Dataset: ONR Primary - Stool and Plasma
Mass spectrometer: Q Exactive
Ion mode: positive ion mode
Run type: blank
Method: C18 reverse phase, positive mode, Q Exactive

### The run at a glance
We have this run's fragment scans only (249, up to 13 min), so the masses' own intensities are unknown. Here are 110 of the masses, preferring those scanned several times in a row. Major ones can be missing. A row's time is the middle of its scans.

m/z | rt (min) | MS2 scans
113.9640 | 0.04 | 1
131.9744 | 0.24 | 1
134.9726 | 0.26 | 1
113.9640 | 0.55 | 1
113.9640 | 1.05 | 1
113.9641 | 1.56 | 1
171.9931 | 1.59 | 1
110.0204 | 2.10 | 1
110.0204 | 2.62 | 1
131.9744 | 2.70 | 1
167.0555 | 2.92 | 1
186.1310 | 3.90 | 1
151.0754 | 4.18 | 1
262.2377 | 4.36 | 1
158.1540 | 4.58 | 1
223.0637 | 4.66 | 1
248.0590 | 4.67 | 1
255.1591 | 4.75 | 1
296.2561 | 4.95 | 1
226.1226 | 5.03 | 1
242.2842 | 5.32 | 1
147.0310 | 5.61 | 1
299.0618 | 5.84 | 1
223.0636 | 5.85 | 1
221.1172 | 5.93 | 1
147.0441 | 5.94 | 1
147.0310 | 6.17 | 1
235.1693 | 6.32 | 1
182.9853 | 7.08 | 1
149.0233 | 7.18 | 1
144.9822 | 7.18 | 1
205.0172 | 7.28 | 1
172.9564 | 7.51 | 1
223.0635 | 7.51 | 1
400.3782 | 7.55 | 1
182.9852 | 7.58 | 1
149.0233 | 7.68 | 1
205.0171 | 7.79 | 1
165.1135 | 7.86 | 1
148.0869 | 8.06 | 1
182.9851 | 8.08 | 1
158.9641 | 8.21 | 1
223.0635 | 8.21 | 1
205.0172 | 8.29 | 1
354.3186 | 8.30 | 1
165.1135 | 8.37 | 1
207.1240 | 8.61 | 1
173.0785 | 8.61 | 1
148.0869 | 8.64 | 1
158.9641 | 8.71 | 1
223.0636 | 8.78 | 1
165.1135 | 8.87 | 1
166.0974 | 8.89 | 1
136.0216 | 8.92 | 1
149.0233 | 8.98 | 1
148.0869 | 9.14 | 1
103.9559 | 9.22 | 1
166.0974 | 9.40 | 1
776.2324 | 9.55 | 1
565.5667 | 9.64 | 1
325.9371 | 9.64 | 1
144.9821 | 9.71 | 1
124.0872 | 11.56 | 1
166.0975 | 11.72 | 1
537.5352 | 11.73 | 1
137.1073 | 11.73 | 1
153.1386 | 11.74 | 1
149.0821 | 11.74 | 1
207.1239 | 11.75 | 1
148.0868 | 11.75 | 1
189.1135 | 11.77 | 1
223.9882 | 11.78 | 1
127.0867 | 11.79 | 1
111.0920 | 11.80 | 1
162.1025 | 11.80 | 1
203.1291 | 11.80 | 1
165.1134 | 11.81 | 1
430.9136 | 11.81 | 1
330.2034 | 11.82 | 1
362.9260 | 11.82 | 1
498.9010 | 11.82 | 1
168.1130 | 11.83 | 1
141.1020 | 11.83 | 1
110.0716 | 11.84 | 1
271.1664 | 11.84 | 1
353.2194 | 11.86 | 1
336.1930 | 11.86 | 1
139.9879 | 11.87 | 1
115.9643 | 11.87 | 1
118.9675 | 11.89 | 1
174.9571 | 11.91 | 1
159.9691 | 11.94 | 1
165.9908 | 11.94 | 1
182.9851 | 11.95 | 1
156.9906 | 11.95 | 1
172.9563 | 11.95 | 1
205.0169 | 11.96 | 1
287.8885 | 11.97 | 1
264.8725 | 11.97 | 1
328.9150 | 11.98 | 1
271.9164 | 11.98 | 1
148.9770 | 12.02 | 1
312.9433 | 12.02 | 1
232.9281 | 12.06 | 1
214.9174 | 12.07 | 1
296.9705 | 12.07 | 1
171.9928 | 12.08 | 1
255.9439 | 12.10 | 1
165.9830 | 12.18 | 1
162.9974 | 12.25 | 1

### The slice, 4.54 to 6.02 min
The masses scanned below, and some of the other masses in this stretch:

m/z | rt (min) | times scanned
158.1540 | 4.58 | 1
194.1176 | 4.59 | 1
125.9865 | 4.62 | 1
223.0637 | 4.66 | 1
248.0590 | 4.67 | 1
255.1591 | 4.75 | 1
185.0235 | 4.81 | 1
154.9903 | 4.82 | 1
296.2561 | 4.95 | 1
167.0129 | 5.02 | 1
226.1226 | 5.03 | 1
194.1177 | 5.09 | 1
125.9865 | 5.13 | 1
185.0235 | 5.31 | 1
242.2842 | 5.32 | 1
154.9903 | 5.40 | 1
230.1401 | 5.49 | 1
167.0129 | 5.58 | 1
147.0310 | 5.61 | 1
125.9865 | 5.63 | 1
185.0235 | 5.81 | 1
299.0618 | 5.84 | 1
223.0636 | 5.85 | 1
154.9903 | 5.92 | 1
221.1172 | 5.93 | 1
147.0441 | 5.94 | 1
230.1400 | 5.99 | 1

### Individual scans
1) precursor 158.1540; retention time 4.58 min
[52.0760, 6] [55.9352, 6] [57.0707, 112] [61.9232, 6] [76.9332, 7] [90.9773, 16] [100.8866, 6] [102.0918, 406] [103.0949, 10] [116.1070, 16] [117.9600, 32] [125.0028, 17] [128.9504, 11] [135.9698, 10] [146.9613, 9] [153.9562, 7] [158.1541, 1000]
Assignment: Ion C9H20NO+, likely [M+H]+ of C9H19NO; structure open. This scan alone may not settle the call. (p = 0.92).
Peaks:
- 57.0707 C4H9+ loss of C5H11NO
- 102.0918 C5H12NO+ loss of C4H8
- 158.1541 precursor

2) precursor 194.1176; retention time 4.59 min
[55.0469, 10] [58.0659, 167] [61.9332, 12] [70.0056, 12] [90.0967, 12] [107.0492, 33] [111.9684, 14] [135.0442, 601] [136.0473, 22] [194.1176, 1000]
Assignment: [M]+ of C11H16NO2; best candidate, uncertain: (4-carboxyphenyl)methyl-trimethylazanium, C[N+](C)(C)Cc1ccc(C(=O)O)cc1. (p = 0.58).
Candidates for C11H16NO2 [M]+, with the chance of each:
- 58% (4-carboxyphenyl)methyl-trimethylazanium, C[N+](C)(C)Cc1ccc(C(=O)O)cc1
- 6% (3-carboxyphenyl)methyl-trimethylazanium, C[N+](C)(C)Cc1cccc(C(=O)O)c1
- 36% something else
Peaks:
- 58.0659 C3H8N+ loss of C8H8O2
- 107.0492 C7H7O+ loss of C4H9NO
- 135.0442 C8H7O2+ loss of C3H9N
- 194.1176 precursor

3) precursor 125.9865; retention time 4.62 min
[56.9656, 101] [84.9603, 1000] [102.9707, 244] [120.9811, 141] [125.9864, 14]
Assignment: Reads as calcium adduct ion (CaC3H4NO2+). (p = 0.65)

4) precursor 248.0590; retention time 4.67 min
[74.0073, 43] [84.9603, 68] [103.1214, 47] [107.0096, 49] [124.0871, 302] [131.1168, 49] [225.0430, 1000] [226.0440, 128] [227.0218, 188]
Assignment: Likely siloxane background ion. (p = 0.95)

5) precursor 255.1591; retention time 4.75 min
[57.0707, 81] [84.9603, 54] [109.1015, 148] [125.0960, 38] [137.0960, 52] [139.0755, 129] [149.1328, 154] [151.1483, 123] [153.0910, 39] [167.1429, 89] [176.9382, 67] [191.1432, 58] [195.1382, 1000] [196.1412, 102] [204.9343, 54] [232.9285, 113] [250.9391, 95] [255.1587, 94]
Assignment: Ion C14H23O4+, likely [M+H]+ of C14H22O4; structure open. (p = 0.90).
Peaks:
- 57.0707 C4H9+ loss of C10H14O4
- 109.1015 C8H13+ loss of C6H10O4
- 137.0960 C9H13O+ loss of C5H10O3
- 139.0755 C8H11O2+ loss of C6H12O2
- 149.1328 C11H17+ loss of C3H6O4
- 151.1483 C11H19+ loss of C3H4O4
- 167.1429 C11H19O+ loss of C3H4O3
- 191.1432 C13H19O+ loss of CH2O2 + H2O
- 195.1382 C12H19O2+ loss of C2H4O2
- 255.1587 precursor

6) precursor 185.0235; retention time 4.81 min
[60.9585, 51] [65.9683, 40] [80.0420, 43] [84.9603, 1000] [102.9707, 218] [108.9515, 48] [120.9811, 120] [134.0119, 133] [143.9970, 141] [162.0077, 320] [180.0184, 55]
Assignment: Reads as calcium adduct ion (CaC5H9N2O3+). (p = 0.93)

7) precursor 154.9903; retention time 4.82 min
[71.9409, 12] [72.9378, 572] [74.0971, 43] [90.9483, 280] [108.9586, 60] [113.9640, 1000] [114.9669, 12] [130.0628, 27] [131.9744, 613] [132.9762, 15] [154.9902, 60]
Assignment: Likely inorganic or metal-containing ion. (p = 0.80)

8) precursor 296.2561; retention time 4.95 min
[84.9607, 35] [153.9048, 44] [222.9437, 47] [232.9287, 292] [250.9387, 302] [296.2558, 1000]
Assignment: Likely inorganic or metal-containing ion. (p = 0.80)

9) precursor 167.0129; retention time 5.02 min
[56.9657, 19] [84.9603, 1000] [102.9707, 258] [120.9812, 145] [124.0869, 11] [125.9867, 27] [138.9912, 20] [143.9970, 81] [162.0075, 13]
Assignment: Likely inorganic or metal-containing ion. (p = 0.80)

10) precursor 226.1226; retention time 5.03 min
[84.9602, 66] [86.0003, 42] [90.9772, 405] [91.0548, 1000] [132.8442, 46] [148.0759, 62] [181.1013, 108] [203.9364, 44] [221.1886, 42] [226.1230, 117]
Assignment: Ion formula probably C15H16NO+. This spectrum alone may not be enough to confirm it. (p = 0.84).
Peaks:
- 91.0548 C7H7+ loss of C8H9NO
- 148.0759 C9H10NO+ loss of C6H6
- 181.1013 C14H13+ loss of CH3NO
- 226.1230 precursor

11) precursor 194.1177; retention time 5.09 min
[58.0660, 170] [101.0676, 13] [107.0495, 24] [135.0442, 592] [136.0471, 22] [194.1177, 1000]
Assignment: [M]+ of C11H16NO2; best candidate, uncertain: (4-carboxyphenyl)methyl-trimethylazanium, C[N+](C)(C)Cc1ccc(C(=O)O)cc1. (p = 0.58).
Candidates for C11H16NO2 [M]+, with the chance of each:
- 58% (4-carboxyphenyl)methyl-trimethylazanium, C[N+](C)(C)Cc1ccc(C(=O)O)cc1
- 6% (3-carboxyphenyl)methyl-trimethylazanium, C[N+](C)(C)Cc1cccc(C(=O)O)c1
- 36% something else
Peaks:
- 58.0660 C3H8N+ loss of C8H8O2
- 107.0495 C7H7O+ loss of C4H9NO
- 135.0442 C8H7O2+ loss of C3H9N
- 194.1177 precursor

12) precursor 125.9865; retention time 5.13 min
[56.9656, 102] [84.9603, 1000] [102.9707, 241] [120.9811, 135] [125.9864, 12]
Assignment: Reads as calcium adduct ion (CaC3H4NO2+). (p = 0.65)

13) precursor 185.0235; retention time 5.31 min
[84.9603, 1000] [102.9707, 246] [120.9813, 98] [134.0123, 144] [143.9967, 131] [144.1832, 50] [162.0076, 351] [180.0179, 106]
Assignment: Reads as calcium adduct ion (CaC5H9N2O3+). (p = 0.93)

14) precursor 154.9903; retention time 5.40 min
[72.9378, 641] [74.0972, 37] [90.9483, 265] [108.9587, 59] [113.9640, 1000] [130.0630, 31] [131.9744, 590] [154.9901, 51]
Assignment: Likely inorganic or metal-containing ion. (p = 0.80)

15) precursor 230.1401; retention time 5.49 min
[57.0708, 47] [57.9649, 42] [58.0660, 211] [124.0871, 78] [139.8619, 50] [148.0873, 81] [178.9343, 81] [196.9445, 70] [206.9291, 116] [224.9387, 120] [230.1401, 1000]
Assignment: No annotation.

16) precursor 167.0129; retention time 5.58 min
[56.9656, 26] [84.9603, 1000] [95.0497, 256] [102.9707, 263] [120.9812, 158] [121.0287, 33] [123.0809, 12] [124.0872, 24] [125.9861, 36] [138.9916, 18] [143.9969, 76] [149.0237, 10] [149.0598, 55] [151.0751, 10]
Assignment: Likely inorganic or metal-containing ion. (p = 0.80)

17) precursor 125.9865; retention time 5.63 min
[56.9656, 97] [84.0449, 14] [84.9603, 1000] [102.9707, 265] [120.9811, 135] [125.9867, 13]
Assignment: Reads as calcium adduct ion (CaC3H4NO2+). (p = 0.65)

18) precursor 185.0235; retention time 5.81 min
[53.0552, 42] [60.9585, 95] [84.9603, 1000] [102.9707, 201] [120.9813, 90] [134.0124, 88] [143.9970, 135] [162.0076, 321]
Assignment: Reads as calcium adduct ion (CaC5H9N2O3+). (p = 0.93)

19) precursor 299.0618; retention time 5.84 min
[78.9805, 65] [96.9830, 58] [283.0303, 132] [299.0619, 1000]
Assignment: Likely metal adduct ion. This scan alone may not settle the call. (p = 0.73)

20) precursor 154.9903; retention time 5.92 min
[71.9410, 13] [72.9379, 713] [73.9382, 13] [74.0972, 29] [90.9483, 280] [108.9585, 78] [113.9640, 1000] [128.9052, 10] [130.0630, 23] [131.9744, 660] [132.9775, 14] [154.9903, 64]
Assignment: Likely inorganic or metal-containing ion. (p = 0.80)

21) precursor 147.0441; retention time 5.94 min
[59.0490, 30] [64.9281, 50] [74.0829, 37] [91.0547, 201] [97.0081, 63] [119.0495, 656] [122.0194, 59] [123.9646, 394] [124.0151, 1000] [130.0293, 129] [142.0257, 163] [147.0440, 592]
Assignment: Composition C9H7O2+; not identified further. May be an in-source fragment. Much of the strong signal is not assigned to this ion.

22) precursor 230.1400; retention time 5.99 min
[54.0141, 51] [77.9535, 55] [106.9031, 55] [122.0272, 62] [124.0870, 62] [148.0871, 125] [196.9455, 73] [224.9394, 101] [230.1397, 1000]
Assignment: Ion formula probably C12H16N5+. This scan alone may not settle the call.

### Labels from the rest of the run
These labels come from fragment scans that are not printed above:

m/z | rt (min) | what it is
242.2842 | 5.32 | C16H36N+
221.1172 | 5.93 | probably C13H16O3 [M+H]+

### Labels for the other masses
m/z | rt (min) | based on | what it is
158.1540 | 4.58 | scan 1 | probably C9H19NO [M+H]+
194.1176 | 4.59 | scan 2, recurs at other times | tentatively (4-carboxyphenyl)methyl-trimethylazanium, C11H16NO2 [M]+, usually a lab contaminant (perhaps background, or a peak's tail)
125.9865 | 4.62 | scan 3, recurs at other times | probably a calcium adduct ion (perhaps background, or a peak's tail)
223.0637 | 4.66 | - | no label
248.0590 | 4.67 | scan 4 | probably a siloxane background ion
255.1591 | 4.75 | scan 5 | probably C14H22O4 [M+H]+
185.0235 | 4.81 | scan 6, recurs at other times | probably a calcium adduct ion (perhaps background, or a peak's tail)
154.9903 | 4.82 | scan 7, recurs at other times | probably an inorganic or metal-containing ion (perhaps background, or a peak's tail)
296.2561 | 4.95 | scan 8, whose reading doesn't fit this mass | no label
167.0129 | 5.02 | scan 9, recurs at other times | probably an inorganic or metal-containing ion (perhaps background, or a peak's tail)
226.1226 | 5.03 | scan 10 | tentatively C15H16NO+
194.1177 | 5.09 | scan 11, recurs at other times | tentatively (4-carboxyphenyl)methyl-trimethylazanium, C11H16NO2 [M]+, usually a lab contaminant (perhaps background, or a peak's tail)
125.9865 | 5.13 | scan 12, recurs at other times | probably a calcium adduct ion (perhaps background, or a peak's tail)
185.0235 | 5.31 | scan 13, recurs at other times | probably a calcium adduct ion (perhaps background, or a peak's tail)
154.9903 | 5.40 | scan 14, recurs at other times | probably an inorganic or metal-containing ion (perhaps background, or a peak's tail)
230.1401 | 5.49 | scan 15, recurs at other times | no label (perhaps background, or a peak's tail)
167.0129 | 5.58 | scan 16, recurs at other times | probably an inorganic or metal-containing ion (perhaps background, or a peak's tail)
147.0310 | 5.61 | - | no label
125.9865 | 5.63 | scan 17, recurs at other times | probably a calcium adduct ion (perhaps background, or a peak's tail)
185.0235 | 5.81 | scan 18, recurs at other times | probably a calcium adduct ion (perhaps background, or a peak's tail)
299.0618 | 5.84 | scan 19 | probably a metal adduct ion
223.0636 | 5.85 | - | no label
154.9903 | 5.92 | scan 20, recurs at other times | probably an inorganic or metal-containing ion (perhaps background, or a peak's tail)
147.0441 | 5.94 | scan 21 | probably C9H7O2+ (the spectrum may be mixed)
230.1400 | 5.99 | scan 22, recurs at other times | tentatively C12H16N5+ (perhaps background, or a peak's tail)